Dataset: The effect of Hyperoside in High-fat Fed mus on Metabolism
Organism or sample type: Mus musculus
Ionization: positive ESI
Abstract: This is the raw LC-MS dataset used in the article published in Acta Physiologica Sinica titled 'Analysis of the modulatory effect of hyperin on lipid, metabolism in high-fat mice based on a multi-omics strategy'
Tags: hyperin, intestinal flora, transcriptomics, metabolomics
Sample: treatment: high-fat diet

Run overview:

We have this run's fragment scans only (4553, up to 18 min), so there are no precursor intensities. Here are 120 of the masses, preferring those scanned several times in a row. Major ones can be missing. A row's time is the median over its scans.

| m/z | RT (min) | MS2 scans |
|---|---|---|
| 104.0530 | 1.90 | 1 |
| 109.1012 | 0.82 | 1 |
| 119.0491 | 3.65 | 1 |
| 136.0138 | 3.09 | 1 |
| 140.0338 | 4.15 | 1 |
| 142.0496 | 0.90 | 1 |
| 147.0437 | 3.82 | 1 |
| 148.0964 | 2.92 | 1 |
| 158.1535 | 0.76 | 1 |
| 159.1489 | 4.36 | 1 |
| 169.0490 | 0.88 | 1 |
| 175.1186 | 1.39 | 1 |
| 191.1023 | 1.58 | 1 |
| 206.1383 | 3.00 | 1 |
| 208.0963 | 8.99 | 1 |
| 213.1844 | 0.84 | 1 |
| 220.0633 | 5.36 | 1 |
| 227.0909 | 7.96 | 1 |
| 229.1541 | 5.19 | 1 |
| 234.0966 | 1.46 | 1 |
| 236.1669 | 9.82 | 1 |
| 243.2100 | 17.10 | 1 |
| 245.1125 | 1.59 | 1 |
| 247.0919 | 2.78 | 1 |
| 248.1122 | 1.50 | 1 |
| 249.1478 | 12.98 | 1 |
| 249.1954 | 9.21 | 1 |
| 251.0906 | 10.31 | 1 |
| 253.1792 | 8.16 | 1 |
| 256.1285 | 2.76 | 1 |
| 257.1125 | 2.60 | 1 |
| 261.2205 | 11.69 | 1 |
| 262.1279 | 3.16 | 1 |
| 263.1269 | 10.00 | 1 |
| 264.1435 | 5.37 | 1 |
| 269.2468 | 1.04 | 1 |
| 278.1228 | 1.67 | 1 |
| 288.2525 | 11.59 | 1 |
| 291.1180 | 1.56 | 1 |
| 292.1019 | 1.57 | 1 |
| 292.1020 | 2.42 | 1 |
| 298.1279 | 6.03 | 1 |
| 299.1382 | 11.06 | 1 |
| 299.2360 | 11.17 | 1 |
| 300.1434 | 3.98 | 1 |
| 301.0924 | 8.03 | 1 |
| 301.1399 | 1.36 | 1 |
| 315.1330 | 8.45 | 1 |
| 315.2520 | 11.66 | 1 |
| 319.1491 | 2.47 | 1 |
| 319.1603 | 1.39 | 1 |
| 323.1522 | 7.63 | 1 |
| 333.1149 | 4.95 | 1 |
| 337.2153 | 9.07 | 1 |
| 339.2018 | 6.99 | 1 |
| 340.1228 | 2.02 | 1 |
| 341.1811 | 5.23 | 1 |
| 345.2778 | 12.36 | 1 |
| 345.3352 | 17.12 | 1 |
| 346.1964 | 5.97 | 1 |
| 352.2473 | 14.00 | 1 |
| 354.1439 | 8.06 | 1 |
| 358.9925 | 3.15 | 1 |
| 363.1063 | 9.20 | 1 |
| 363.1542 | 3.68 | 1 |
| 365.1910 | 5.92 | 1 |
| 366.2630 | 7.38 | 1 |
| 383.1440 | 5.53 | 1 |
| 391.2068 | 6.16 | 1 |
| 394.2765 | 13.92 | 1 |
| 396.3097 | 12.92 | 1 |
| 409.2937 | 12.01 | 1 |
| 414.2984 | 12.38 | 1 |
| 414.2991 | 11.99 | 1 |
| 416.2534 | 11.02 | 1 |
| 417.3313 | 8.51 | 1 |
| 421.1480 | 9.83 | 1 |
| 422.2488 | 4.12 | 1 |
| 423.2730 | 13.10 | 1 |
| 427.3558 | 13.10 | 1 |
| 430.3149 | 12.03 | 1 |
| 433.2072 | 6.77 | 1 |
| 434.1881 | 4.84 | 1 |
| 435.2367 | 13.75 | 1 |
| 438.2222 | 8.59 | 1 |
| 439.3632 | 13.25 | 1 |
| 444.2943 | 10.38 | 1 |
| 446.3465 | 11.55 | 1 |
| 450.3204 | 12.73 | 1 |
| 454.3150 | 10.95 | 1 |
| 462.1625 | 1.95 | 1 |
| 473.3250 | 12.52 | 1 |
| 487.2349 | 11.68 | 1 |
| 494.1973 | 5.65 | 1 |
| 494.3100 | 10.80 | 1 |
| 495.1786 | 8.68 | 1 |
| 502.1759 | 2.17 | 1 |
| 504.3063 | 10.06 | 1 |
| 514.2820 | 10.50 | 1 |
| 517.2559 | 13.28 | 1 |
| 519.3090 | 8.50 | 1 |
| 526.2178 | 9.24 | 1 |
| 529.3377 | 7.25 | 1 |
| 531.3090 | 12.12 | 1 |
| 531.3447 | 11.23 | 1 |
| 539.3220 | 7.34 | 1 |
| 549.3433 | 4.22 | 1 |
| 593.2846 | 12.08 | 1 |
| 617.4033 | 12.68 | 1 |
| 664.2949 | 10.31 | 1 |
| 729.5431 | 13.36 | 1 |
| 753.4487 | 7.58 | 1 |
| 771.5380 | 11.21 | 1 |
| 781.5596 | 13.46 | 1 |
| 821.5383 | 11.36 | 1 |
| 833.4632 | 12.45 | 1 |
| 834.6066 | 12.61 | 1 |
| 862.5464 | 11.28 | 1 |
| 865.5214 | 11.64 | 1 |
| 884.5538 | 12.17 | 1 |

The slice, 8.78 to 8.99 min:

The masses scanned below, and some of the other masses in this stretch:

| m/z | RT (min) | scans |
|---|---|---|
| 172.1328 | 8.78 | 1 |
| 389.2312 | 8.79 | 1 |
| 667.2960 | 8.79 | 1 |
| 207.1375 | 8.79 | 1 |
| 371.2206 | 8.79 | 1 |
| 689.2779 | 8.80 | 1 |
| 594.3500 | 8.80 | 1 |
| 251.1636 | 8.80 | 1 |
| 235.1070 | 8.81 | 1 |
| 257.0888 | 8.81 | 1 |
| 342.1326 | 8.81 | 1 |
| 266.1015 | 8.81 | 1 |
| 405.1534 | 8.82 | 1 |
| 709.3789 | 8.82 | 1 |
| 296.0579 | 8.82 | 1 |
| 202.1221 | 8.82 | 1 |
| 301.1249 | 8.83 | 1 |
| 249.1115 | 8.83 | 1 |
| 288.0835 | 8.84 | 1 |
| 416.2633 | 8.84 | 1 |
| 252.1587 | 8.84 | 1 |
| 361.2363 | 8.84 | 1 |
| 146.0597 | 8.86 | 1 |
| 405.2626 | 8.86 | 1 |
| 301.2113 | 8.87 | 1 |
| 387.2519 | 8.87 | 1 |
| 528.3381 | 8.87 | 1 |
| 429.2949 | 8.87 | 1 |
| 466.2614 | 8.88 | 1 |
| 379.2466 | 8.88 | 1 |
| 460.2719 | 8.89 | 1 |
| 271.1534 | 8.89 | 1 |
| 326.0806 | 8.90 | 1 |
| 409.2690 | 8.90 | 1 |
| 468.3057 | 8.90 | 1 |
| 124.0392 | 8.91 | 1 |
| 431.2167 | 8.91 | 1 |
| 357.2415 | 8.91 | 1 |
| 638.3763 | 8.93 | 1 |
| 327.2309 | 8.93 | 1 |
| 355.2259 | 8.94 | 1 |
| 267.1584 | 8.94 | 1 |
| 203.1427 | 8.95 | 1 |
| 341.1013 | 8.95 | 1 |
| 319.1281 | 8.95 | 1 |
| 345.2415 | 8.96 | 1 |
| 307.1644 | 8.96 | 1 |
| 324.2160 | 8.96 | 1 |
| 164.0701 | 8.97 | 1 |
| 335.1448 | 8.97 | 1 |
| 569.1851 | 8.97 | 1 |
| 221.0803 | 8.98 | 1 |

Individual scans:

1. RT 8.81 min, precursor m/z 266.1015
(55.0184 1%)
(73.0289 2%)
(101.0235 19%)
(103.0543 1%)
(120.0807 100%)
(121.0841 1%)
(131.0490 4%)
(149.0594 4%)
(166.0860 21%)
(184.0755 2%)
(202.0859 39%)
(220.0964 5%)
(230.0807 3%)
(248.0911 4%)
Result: Likely N-succinyl-phenylalanine, O=C(O)CCC(=O)NC(Cc1ccccc1)C(=O)O (C13H15NO5, [M+H]+). (p = 0.74).
Possible structures for C13H15NO5 [M+H]+ (probability):
  N-succinyl-phenylalanine, O=C(O)CCC(=O)NC(Cc1ccccc1)C(=O)O (0.74)
  something else (0.26)
Assigned peaks:
  220.0964 = C12H14NO3+ (CH2O2 lost)
  202.0859 = C12H12NO2+ (CH2O2 + H2O lost)
  166.0860 = C9H12NO2+ (*NC(Cc1ccccc1)C(=O)O)
  149.0594 = C9H9O2+ (*C(Cc1ccccc1)C(=O)O)
  131.0490 = C9H7O+ (C4H9NO4 lost)
  120.0807 = C8H10N+ phenylalanine immonium
  101.0235 = C4H5O3+ (*C(=O)CCC(=O)O)

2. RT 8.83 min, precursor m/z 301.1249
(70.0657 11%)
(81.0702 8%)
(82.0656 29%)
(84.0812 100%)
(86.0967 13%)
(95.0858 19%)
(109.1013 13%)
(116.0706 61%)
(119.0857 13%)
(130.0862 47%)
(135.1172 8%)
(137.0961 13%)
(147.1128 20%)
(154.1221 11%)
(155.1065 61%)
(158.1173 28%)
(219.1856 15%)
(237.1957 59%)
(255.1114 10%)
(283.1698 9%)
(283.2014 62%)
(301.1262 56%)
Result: By mass alone: 158.1173 C8H16NO2+, 155.1065 C9H15O2+, 154.1221 C9H16NO+, 137.0961 C9H13O+, 135.1172 C10H15+, 119.0857 C9H11+, 109.1013 C8H13+, 95.0858 C7H11+, 86.0967 C5H12N+, 84.0812 C5H10N+, 81.0702 C6H9+. Often a marker: 84.0812 (lysine or pipecolate immonium); isomers are possible.

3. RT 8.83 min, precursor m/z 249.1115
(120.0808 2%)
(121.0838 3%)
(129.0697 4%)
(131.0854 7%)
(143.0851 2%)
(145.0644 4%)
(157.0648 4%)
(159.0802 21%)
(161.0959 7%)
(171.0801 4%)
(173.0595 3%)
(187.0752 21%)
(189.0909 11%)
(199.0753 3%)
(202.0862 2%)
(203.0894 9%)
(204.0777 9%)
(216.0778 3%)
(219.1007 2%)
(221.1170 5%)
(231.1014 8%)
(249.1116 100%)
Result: The ion is best explained as C14H17O4+.
Assigned peaks:
  249.1116 = precursor
  231.1014 = C14H15O3+ (H2O lost)
  221.1170 = C13H17O3+ (CO lost)
  219.1007 = C13H15O3+ (CH2O lost)
  216.0778 = C13H12O3+•
  204.0777 = C12H12O3+•
  199.0753 = C13H11O2+
  189.0909 = C12H13O2+ (C2H4O2 lost)
  187.0752 = C12H11O2+ (C2H6O2 lost)
  173.0595 = C11H9O2+ (C3H8O2 lost)
  171.0801 = C12H11O+ (C2H6O3 lost)
  161.0959 = C11H13O+ (C3H4O3 lost)
  159.0802 = C11H11O+ (C3H6O3 lost)
  157.0648 = C11H9O+ (C3H8O3 lost)
  145.0644 = C10H9O+ (C4H8O3 lost)
  143.0851 = C11H11+ (C3H6O4 lost)
  131.0854 = C10H11+ (C4H6O4 lost)
  129.0697 = C10H9+ (C4H8O4 lost)

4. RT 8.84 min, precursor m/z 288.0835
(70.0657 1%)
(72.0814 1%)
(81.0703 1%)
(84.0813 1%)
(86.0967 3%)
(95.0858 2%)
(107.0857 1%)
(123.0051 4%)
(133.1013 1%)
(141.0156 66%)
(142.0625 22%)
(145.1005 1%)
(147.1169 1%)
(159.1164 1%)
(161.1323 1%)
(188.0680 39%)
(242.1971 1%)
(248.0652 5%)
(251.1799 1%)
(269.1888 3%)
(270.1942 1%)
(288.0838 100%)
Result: Elutes with scan 1, and together they fit one molecule, C13H15NO5, as [M+H]+ there and [M+Na]+ here. Likely N-succinyl-phenylalanine, O=C(O)CCC(=O)NC(Cc1ccccc1)C(=O)O (C13H15NO5, [M+Na]+). (p = 0.78).
Possible structures for C13H15NO5 [M+Na]+ (probability):
  N-succinyl-phenylalanine, O=C(O)CCC(=O)NC(Cc1ccccc1)C(=O)O (0.78)
  something else (0.22)
Assigned peaks:
  288.0838 = precursor
  188.0680 = C9H11NNaO2+ (C4H4O3 lost)
  142.0625 = C8H9NNa+ (C5H6O5 lost)
  141.0156 = C4H6NaO4+ (C9H9NO lost)
  123.0051 = C4H4NaO3+ (C9H11NO2 lost)
  86.0967 = C5H12N+

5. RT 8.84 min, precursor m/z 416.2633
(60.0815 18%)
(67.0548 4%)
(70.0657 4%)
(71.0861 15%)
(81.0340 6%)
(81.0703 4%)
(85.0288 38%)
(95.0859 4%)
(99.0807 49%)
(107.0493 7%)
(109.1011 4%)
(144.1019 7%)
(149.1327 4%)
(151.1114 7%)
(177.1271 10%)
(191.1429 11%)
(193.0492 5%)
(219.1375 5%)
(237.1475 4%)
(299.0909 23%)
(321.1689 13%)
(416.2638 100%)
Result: A weak lead: CAR 14:2;O3, C21H37NO7, [M+H]+. (p = 0.57).
Assigned peaks:
  416.2638 = precursor
  321.1689 = C18H25O5+
  237.1475 = C14H21O3+ (C7H17NO4 lost)
  219.1375 = C14H19O2+
  193.0492 = C10H9O4+
  191.1429 = C13H19O+
  177.1271 = C12H17O+
  151.1114 = C10H15O+
  149.1327 = C11H17+
  144.1019 = C7H14NO2+
  109.1011 = C8H13+
  107.0493 = C7H7O+
  99.0807 = C6H11O+
  95.0859 = C7H11+
  85.0288 = C4H5O2+
  81.0703 = C6H9+
  81.0340 = C5H5O+
  71.0861 = C5H11+
  70.0657 = C4H8N+
  67.0548 = C5H7+
  60.0815 = C3H10N+

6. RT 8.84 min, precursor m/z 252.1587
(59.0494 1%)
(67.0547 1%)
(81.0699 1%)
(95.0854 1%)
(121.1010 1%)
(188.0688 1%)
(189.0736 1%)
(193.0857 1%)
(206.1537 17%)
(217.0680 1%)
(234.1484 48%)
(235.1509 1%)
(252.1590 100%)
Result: C14H22NO3+; most likely C14H21NO3 as [M+H]+. No structure assigned. (p = 0.91).
Possible structures for C14H21NO3 [M+H]+ (probability):
  CC(C)CC(NCCc1ccc(O)cc1)C(=O)O (0.10)
  8-(5-hydroxy-6-methyl-2-pyridinyl)octanoic acid, Cc1nc(CCCCCCCC(=O)O)ccc1O (0.06)
  2-[(2-hydroxy-2-phenylethyl)amino]-4-methylpentanoic acid, CC(C)CC(NCC(O)c1ccccc1)C(=O)O (0.05)
  something else (0.79)
Assigned peaks:
  252.1590 = precursor
  234.1484 = C14H20NO2+ (H2O lost)
  206.1537 = C13H20NO+ (CH2O2 lost)

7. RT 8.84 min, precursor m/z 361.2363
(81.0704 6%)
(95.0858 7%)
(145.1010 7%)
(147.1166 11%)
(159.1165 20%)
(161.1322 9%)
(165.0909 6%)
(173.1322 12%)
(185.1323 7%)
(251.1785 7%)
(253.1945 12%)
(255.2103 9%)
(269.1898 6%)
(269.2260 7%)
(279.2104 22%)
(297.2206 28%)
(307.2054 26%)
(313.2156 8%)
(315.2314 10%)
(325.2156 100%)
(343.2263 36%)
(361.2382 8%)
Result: Ion formula C22H33O4+; adduct and structure open. (p = 1.00).
Assigned peaks:
  361.2382 = precursor
  343.2263 = C22H31O3+ (H2O lost)
  325.2156 = C22H29O2+ (2 H2O lost)
  315.2314 = C21H31O2+ (CH2O2 lost)
  313.2156 = C21H29O2+ (CH4O2 lost)
  307.2054 = C22H27O+ (3 H2O lost)
  297.2206 = C21H29O+ (CH2O2 + H2O lost)
  279.2104 = C21H27+
  269.2260 = C20H29+ (C2H4O4 lost)
  269.1898 = C19H25O+ (C3H8O3 lost)
  255.2103 = C19H27+ (C3H6O4 lost)
  253.1945 = C19H25+ (C3H8O4 lost)
  251.1785 = C19H23+
  185.1323 = C14H17+ (C8H16O4 lost)
  173.1322 = C13H17+ (C9H16O4 lost)
  165.0909 = C10H13O2+ (C12H20O2 lost)
  161.1322 = C12H17+
  159.1165 = C12H15+
  147.1166 = C11H15+
  145.1010 = C11H13+
  95.0858 = C7H11+
  81.0704 = C6H9+

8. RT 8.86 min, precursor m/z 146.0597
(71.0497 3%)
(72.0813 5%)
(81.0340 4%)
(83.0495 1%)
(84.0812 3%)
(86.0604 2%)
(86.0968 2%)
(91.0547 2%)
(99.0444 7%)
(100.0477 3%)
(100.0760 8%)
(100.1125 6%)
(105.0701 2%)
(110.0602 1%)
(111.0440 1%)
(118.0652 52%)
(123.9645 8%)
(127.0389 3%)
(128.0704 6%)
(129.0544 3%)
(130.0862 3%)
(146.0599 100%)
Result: Ion formula C9H8NO+; adduct and structure open. (p = 0.98).
Assigned peaks:
  146.0599 = precursor
  118.0652 = C8H8N+ (CO lost)
  91.0547 = C7H7+ (C2HNO lost)
  81.0340 = C5H5O+ (C4H3N lost)

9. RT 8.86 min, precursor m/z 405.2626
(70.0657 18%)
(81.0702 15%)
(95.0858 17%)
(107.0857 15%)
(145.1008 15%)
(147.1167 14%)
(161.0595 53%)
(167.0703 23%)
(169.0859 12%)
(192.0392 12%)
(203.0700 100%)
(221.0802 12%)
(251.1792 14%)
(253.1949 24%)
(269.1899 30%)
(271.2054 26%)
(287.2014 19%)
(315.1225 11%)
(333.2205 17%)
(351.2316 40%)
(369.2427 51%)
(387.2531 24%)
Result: Level 4: C24H37O5+.
Assigned peaks:
  387.2531 = C24H35O4+ (H2O lost)
  369.2427 = C24H33O3+ (2 H2O lost)
  351.2316 = C24H31O2+ (3 H2O lost)
  333.2205 = C24H29O+
  271.2054 = C19H27O+ (C5H10O4 lost)
  269.1899 = C19H25O+ (C5H12O4 lost)
  253.1949 = C19H25+ (C5H12O5 lost)
  221.0802 = C12H13O4+ (C12H24O lost)
  203.0700 = C12H11O3+
  169.0859 = C9H13O3+
  167.0703 = C9H11O3+
  161.0595 = C10H9O2+
  147.1167 = C11H15+
  145.1008 = C11H13+
  107.0857 = C8H11+
  95.0858 = C7H11+
  81.0702 = C6H9+

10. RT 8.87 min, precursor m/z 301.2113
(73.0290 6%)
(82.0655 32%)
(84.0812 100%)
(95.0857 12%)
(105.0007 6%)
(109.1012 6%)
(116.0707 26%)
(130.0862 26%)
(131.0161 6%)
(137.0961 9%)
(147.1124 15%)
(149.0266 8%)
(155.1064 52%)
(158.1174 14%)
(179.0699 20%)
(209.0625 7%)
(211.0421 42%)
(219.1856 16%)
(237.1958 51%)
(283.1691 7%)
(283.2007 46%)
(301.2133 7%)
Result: C15H29N2O4+; most likely C15H28N2O4 as [M+H]+. No structure assigned. (p = 0.82). Class: Carboxylic acids and derivatives.
Assigned peaks:
  301.2133 = precursor
  283.2007 = C15H27N2O3+ (H2O lost)
  237.1958 = C14H25N2O+ (CH2O2 + H2O lost)
  219.1856 = C14H23N2+
  158.1174 = C8H16NO2+ (C7H13NO2 lost)
  155.1064 = C9H15O2+ (C6H14N2O2 lost)
  147.1124 = C6H15N2O2+ (C9H14O2 lost)
  137.0961 = C9H13O+ (C6H16N2O3 lost)
  130.0862 = C6H12NO2+ (C9H17NO2 lost)
  116.0707 = C5H10NO2+ (C10H19NO2 lost)
  109.1012 = C8H13+ (C7H16N2O4 lost)
  95.0857 = C7H11+
  84.0812 = C5H10N+
  82.0655 = C5H8N+
  73.0290 = C3H5O2+

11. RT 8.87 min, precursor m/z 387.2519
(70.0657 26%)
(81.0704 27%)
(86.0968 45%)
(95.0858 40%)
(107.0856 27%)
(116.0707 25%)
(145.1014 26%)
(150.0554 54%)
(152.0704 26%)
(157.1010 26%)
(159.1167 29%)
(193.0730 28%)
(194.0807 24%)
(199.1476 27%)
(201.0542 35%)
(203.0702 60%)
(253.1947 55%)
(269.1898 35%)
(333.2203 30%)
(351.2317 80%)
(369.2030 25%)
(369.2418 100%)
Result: Mass differences fit H2O to 369.2418, 2 H2O to 351.2317, 3 H2O to 333.2203. By mass alone: 159.1167 C12H15+, 157.1010 C12H13+, 152.0704 C8H10NO2+, 145.1014 C11H13+, 116.0707 C5H10NO2+, 107.0856 C8H11+, 95.0858 C7H11+, 86.0968 C5H12N+. Often a marker: 86.0968 (leucine or isoleucine immonium); isomers are possible.

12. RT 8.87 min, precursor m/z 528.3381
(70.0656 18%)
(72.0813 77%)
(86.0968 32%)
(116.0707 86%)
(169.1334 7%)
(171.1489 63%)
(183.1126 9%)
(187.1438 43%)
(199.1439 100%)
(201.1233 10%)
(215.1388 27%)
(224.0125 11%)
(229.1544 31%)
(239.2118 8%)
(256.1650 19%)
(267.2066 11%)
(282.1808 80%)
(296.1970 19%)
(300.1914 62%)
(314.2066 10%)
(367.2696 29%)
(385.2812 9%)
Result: C25H46N5O7+; most likely C25H45N5O7 as [M+H]+. No structure assigned. (p = 1.00).
Possible structures for C25H45N5O7 [M+H]+ (probability):
  CC(C)CC(NC(=O)C(NC(=O)C(NC(=O)C(N)C(C)C)C(C)C)C(C)O)C(=O)N1CCCC1C(=O)O (in silico) (0.07)
  CCC(C)C(NC(=O)C(NC(=O)C(NC(=O)C(N)C(C)C)C(C)C)C(C)O)C(=O)N1CCCC1C(=O)O (in silico) (0.04)
  something else (0.89)
Assigned peaks:
  385.2812 = C19H37N4O4+ (C6H9NO3 lost)
  314.2066 = C15H28N3O4+
  300.1914 = C14H26N3O4+
  296.1970 = C15H26N3O3+
  282.1808 = C14H24N3O3+
  267.2066 = C15H27N2O2+
  256.1650 = C12H22N3O3+
  239.2118 = C14H27N2O+
  229.1544 = C11H21N2O3+
  215.1388 = C10H19N2O3+
  201.1233 = C9H17N2O3+
  199.1439 = C10H19N2O2+
  187.1438 = C9H19N2O2+
  183.1126 = C9H15N2O2+
  171.1489 = C9H19N2O+
  169.1334 = C9H17N2O+
  116.0707 = C5H10NO2+
  86.0968 = C5H12N+
  72.0813 = C4H10N+
  70.0656 = C4H8N+

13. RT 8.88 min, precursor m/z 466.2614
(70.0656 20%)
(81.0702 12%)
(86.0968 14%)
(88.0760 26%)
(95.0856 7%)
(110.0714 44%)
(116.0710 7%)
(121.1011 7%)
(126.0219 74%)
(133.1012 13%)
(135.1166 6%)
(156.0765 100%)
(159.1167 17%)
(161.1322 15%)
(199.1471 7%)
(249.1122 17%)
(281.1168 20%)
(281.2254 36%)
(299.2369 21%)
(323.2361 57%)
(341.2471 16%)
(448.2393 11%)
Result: Best ion formula, uncertain: C25H40NO5S+. (p = 0.70).
Assigned peaks:
  341.2471 = C23H33O2+ (C2H7NO3S lost)
  323.2361 = C23H31O+
  299.2369 = C21H31O+ (C4H9NO4S lost)
  281.2254 = C21H29+ (C4H11NO5S lost)
  249.1122 = C14H17O4+
  199.1471 = C15H19+
  161.1322 = C12H17+
  159.1167 = C12H15+
  135.1166 = C10H15+
  133.1012 = C10H13+
  126.0219 = C2H8NO3S+
  121.1011 = C9H13+
  116.0710 = C5H10NO2+
  95.0856 = C7H11+
  88.0760 = C4H10NO+
  86.0968 = C5H12N+
  81.0702 = C6H9+
  70.0656 = C4H8N+

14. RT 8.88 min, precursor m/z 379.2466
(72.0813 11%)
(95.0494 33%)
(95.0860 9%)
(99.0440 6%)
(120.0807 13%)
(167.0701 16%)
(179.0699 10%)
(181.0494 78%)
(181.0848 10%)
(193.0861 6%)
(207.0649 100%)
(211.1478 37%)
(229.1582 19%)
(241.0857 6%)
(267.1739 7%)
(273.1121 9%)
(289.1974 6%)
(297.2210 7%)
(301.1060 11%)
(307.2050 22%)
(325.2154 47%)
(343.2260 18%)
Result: Formula only (level 4): ion C22H35O5+; adduct uncertain.
Assigned peaks:
  343.2260 = C22H31O3+ (2 H2O lost)
  325.2154 = C22H29O2+ (3 H2O lost)
  307.2050 = C22H27O+
  297.2210 = C21H29O+
  267.1739 = C19H23O+
  229.1582 = C16H21O+ (C6H14O4 lost)
  207.0649 = C11H11O4+ (C11H24O lost)
  193.0861 = C11H13O3+ (C11H22O2 lost)
  181.0494 = C9H9O4+ (C13H26O lost)
  179.0699 = C10H11O3+
  167.0701 = C9H11O3+
  99.0440 = C5H7O2+
  95.0860 = C7H11+
  95.0494 = C6H7O+

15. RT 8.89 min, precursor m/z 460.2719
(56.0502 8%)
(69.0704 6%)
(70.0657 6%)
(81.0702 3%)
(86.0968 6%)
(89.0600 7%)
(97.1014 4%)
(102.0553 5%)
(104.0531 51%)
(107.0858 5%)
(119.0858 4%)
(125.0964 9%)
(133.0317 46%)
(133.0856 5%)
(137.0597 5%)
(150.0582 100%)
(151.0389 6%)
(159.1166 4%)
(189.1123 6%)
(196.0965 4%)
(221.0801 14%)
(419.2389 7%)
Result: Best ion formula, uncertain: C23H42NO6S+. (p = 0.76).
Assigned peaks:
  221.0801 = C12H13O4+
  196.0965 = C10H14NO3+
  189.1123 = C9H17O4+
  151.0389 = C8H7O3+
  150.0582 = C5H12NO2S+
  137.0597 = C8H9O2+
  133.0317 = C5H9O2S+
  125.0964 = C8H13O+
  107.0858 = C8H11+
  104.0531 = C4H10NS+
  102.0553 = C4H8NO2+
  86.0968 = C5H12N+
  70.0657 = C4H8N+
  69.0704 = C5H9+
  56.0502 = C3H6N+

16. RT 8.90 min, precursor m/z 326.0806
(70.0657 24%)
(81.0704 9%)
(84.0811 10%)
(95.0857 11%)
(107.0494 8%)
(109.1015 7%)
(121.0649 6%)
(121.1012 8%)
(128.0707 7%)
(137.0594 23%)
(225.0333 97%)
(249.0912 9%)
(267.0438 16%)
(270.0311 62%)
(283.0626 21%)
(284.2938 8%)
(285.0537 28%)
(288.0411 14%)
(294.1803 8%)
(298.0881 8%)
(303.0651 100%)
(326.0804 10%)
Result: By mass alone: 128.0707 C6H10NO2+, 121.1012 C9H13+, 121.0649 C8H9O+, 109.1015 C8H13+, 107.0494 C7H7O+, 95.0857 C7H11+, 84.0811 C5H10N+.

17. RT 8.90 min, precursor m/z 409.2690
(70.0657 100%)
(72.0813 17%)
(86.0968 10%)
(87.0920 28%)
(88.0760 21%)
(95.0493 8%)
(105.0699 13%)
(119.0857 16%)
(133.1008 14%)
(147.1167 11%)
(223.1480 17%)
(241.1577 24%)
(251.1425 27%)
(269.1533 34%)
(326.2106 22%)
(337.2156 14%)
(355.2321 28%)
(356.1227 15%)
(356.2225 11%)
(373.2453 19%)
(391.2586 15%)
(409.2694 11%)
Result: Mass differences fit H2O to 391.2586. By mass alone: 147.1167 C11H15+, 133.1008 C10H13+, 119.0857 C9H11+, 105.0699 C8H9+, 95.0493 C6H7O+, 88.0760 C4H10NO+, 87.0920 C4H11N2+, 86.0968 C5H12N+.

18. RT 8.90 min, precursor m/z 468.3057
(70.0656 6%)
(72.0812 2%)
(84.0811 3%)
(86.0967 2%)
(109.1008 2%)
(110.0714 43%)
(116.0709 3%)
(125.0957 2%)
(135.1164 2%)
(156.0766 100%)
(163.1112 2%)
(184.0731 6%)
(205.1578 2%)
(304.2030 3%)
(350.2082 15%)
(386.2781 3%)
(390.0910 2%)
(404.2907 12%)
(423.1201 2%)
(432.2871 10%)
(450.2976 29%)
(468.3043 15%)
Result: Best ion formula, uncertain: C24H42N3O6+. (p = 0.66).
Assigned peaks:
  468.3043 = precursor
  404.2907 = C23H38N3O3+ (CH2O2 + H2O lost)
  156.0766 = C6H10N3O2+
  110.0714 = C5H8N3+
  70.0656 = C4H8N+

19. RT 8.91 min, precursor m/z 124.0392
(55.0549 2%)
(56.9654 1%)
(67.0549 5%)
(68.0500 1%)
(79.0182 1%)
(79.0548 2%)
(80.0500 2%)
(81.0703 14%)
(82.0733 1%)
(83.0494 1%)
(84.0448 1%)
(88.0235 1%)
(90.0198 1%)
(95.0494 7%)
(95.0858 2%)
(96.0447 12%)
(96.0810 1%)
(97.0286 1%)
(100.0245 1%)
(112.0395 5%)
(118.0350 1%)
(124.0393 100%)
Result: Ion formula C6H6NO2+; adduct and structure open.

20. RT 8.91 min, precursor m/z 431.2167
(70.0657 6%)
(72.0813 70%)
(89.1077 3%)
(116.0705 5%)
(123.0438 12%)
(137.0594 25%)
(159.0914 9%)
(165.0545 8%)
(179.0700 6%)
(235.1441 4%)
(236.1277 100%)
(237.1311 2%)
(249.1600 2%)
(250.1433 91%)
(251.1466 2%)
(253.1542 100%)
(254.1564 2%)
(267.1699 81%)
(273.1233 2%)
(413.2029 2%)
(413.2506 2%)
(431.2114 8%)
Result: C23H31N2O6+; most likely C23H30N2O6 as [M+H]+. No structure assigned. (p = 0.99). Class: Phenols.
Possible structures for C23H30N2O6 [M+H]+ (probability):
  COc1cc(CCC(=O)NCCCCNC(=O)CCc2ccc(O)c(O)c2)ccc1O (in silico) (0.20)
  COc1ccc(CCC(=O)NCCCCNC(=O)CCc2ccc(O)c(O)c2)cc1O (in silico) (0.03)
  something else (0.77)
Assigned peaks:
  267.1699 = C14H23N2O3+ (C9H8O3 lost)
  253.1542 = C13H21N2O3+ (C10H10O3 lost)
  250.1433 = C14H20NO3+ (C9H11NO3 lost)
  236.1277 = C13H18NO3+ (C10H13NO3 lost)
  179.0700 = C10H11O3+
  165.0545 = C9H9O3+
  159.0914 = C10H11N2+
  137.0594 = C8H9O2+
  123.0438 = C7H7O2+
  116.0705 = C5H10NO2+
  72.0813 = C4H10N+
  70.0657 = C4H8N+

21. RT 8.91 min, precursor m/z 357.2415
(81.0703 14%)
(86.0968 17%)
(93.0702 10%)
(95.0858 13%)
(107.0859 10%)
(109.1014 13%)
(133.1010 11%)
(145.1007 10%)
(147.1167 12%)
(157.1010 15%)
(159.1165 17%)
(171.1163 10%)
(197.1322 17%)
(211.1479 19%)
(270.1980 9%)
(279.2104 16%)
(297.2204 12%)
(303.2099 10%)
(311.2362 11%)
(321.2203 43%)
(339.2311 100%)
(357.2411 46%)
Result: Mass differences fit H2O to 339.2311, 2 H2O to 321.2203, CH2O2 to 311.2362, C2H4O2 to 297.2204. By mass alone: 171.1163 C13H15+, 159.1165 C12H15+, 157.1010 C12H13+, 147.1167 C11H15+, 145.1007 C11H13+, 133.1010 C10H13+, 109.1014 C8H13+, 107.0859 C8H11+, 95.0858 C7H11+, 93.0702 C7H9+, 86.0968 C5H12N+, 81.0703 C6H9+. Often a marker: 86.0968 (leucine or isoleucine immonium); isomers are possible.

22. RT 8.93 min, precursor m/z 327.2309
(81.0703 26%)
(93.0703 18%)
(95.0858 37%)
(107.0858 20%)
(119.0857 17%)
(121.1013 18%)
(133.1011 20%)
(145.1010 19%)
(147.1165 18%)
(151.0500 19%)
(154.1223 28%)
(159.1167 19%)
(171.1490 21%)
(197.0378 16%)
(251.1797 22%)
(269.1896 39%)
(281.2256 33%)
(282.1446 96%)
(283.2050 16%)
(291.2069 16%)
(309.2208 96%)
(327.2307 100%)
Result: Ion formula C22H31O2+; adduct and structure open. (p = 1.00).
Assigned peaks:
  327.2307 = precursor
  309.2208 = C22H29O+ (H2O lost)
  283.2050 = C20H27O+ (C2H4O lost)
  281.2256 = C21H29+ (CH2O2 lost)
  269.1896 = C19H25O+ (C3H6O lost)
  251.1797 = C19H23+ (C3H8O2 lost)
  159.1167 = C12H15+ (C10H16O2 lost)
  147.1165 = C11H15+ (C11H16O2 lost)
  145.1010 = C11H13+ (C11H18O2 lost)
  133.1011 = C10H13+ (C12H18O2 lost)
  121.1013 = C9H13+
  119.0857 = C9H11+
  107.0858 = C8H11+
  95.0858 = C7H11+
  93.0703 = C7H9+
  81.0703 = C6H9+

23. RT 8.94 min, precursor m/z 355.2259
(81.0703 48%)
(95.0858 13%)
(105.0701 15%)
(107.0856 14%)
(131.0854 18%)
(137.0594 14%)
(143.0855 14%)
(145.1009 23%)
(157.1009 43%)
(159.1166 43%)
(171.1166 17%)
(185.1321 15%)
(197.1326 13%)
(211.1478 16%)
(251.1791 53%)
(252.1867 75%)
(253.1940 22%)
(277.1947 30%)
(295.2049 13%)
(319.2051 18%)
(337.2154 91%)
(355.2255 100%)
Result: Ion formula C23H31O3+; adduct and structure open. (p = 1.00).
Assigned peaks:
  355.2255 = precursor
  337.2154 = C23H29O2+ (H2O lost)
  319.2051 = C23H27O+ (2 H2O lost)
  295.2049 = C21H27O+ (C2H4O2 lost)
  277.1947 = C21H25+ (C2H6O3 lost)
  253.1940 = C19H25+ (C4H6O3 lost)
  252.1867 = C19H24+•
  251.1791 = C19H23+ (C4H8O3 lost)
  211.1478 = C16H19+ (C7H12O3 lost)
  197.1326 = C15H17+ (C8H14O3 lost)
  185.1321 = C14H17+ (C9H14O3 lost)
  171.1166 = C13H15+ (C10H16O3 lost)
  159.1166 = C12H15+ (C11H16O3 lost)
  157.1009 = C12H13+ (C11H18O3 lost)
  145.1009 = C11H13+
  143.0855 = C11H11+
  137.0594 = C8H9O2+
  131.0854 = C10H11+
  107.0856 = C8H11+
  105.0701 = C8H9+
  95.0858 = C7H11+
  81.0703 = C6H9+

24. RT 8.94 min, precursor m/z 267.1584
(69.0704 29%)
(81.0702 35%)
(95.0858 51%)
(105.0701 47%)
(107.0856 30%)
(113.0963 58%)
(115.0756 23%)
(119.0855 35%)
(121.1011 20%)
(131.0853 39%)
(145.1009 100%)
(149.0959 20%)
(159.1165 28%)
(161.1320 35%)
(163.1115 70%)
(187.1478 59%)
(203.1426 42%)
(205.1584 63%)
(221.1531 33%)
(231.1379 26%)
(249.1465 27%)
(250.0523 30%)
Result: Precursor ion composition C15H23O4+; no structure assigned.
Assigned peaks:
  231.1379 = C15H19O2+ (2 H2O lost)
  221.1531 = C14H21O2+ (CH2O2 lost)
  205.1584 = C14H21O+ (CH2O3 lost)
  203.1426 = C14H19O+ (CH2O2 + H2O lost)
  187.1478 = C14H19+ (CH4O4 lost)
  163.1115 = C11H15O+ (C4H8O3 lost)
  161.1320 = C12H17+ (C3H6O4 lost)
  159.1165 = C12H15+ (C3H8O4 lost)
  149.0959 = C10H13O+ (C5H10O3 lost)
  145.1009 = C11H13+ (C4H10O4 lost)
  131.0853 = C10H11+ (C5H12O4 lost)
  121.1011 = C9H13+ (C6H10O4 lost)
  119.0855 = C9H11+ (C6H12O4 lost)
  115.0756 = C6H11O2+ (C9H12O2 lost)
  113.0963 = C7H13O+ (C8H10O3 lost)
  107.0856 = C8H11+ (C7H12O4 lost)
  105.0701 = C8H9+ (C7H14O4 lost)
  95.0858 = C7H11+ (C8H12O4 lost)
  81.0702 = C6H9+ (C9H14O4 lost)
  69.0704 = C5H9+ (C10H14O4 lost)

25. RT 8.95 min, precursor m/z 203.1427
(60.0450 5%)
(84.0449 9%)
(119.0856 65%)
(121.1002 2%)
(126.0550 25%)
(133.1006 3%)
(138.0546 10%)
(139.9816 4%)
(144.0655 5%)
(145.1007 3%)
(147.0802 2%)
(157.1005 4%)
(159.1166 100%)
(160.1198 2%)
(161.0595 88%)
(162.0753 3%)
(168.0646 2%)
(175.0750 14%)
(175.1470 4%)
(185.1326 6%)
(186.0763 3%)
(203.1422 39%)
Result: Ion formula C14H19O+; adduct and structure open. (p = 0.95).
Assigned peaks:
  203.1422 = precursor
  185.1326 = C14H17+ (H2O lost)
  159.1166 = C12H15+ (C2H4O lost)
  119.0856 = C9H11+ (C5H8O lost)

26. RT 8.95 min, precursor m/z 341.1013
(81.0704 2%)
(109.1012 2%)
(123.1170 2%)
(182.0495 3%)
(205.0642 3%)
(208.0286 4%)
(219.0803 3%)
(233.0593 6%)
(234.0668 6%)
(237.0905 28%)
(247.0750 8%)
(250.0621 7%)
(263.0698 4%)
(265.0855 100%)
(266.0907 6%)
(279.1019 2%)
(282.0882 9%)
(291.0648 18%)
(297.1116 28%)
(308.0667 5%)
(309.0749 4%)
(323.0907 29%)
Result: C19H17O6+; most likely C19H16O6 as [M+H]+. No structure assigned. (p = 0.96).
Assigned peaks:
  323.0907 = C19H15O5+ (H2O lost)
  297.1116 = C18H17O4+ (CO2 lost)
  291.0648 = C18H11O4+
  265.0855 = C17H13O3+ (C2H4O3 lost)
  247.0750 = C17H11O2+ (C2H6O4 lost)
  237.0905 = C16H13O2+ (C3H4O4 lost)
  233.0593 = C16H9O2+ (C3H8O4 lost)

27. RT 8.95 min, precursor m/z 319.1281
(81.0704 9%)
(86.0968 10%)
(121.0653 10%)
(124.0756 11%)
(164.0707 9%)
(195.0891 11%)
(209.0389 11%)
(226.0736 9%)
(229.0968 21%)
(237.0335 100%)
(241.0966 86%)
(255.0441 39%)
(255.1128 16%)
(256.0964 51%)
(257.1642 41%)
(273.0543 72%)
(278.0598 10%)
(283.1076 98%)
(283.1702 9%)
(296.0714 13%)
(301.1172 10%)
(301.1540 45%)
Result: Best ion formula, uncertain: C16H19N2O5+.

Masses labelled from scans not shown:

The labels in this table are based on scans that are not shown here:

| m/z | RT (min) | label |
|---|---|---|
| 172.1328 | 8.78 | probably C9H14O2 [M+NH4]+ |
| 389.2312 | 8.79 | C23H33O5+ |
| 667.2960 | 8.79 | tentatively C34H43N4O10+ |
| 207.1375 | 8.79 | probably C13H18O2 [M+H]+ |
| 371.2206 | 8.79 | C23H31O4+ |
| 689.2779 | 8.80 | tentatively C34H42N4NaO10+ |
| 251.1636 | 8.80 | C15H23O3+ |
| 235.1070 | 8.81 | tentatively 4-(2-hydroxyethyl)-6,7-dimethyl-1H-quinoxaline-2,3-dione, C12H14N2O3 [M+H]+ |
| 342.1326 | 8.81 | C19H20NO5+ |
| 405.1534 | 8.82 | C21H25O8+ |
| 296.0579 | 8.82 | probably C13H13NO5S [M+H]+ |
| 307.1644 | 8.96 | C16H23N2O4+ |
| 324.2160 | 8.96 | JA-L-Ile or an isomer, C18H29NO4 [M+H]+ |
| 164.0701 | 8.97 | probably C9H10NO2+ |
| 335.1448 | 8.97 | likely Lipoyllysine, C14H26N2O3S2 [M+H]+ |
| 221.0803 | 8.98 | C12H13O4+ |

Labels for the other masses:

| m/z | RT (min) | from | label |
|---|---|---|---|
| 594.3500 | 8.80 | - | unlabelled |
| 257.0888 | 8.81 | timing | probably [M+Na]+ of the molecule that gives 235.1070 (C12H14N2O3) |
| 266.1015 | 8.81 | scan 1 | likely N-succinyl-phenylalanine, C13H15NO5 [M+H]+ |
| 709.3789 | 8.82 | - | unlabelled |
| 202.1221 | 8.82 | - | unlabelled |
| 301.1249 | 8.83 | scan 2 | unlabelled |
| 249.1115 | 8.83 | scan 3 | C14H17O4+ |
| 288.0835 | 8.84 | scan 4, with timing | probably [M+Na]+ of the molecule that gives 266.1015 (likely N-succinyl-phenylalanine) |
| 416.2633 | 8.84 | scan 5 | tentatively CAR 14:2;O3, C21H37NO7 [M+H]+ |
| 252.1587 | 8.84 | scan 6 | probably C14H21NO3 [M+H]+ |
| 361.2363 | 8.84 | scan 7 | C22H33O4+ |
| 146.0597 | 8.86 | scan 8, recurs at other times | C9H8NO+ (perhaps background, or a peak's tail) |
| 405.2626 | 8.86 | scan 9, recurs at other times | C24H37O5+ (perhaps background, or a peak's tail) |
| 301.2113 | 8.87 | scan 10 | probably C15H28N2O4 [M+H]+ |
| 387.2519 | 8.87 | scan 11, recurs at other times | unlabelled (perhaps background, or a peak's tail) |
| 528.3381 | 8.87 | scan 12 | probably C25H45N5O7 [M+H]+ |
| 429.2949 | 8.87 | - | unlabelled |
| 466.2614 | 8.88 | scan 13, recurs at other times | tentatively C25H40NO5S+ (perhaps background, or a peak's tail) |
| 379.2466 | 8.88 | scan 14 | C22H35O5+ |
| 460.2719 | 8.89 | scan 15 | tentatively C23H42NO6S+ |
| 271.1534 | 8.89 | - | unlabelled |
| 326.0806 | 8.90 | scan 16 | unlabelled |
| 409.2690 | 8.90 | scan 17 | unlabelled |
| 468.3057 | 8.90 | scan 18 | tentatively C24H42N3O6+ |
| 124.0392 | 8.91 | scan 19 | probably C6H6NO2+ |
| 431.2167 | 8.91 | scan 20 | probably C23H30N2O6 [M+H]+ |
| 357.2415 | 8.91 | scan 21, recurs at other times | unlabelled (perhaps background, or a peak's tail) |
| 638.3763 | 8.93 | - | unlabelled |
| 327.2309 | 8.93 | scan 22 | C22H31O2+ |
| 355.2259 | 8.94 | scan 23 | C23H31O3+ |
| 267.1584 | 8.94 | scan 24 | C15H23O4+ |
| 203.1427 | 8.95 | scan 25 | C14H19O+ |
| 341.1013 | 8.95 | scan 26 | probably C19H16O6 [M+H]+ |
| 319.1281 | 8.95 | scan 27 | tentatively C16H19N2O5+ |
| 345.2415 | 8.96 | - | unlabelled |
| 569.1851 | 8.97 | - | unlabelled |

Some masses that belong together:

- At 8.81 min, 2 masses probably come from one molecule, tentatively 4-(2-hydroxyethyl)-6,7-dimethyl-1H-quinoxaline-2,3-dione (C12H14N2O3): 235.1070 [M+H]+ and 257.0888 [M+Na]+.
- At 8.81 min, 2 masses probably come from one molecule, likely N-succinyl-phenylalanine (C13H15NO5): 266.1015 [M+H]+ and 288.0835 [M+Na]+.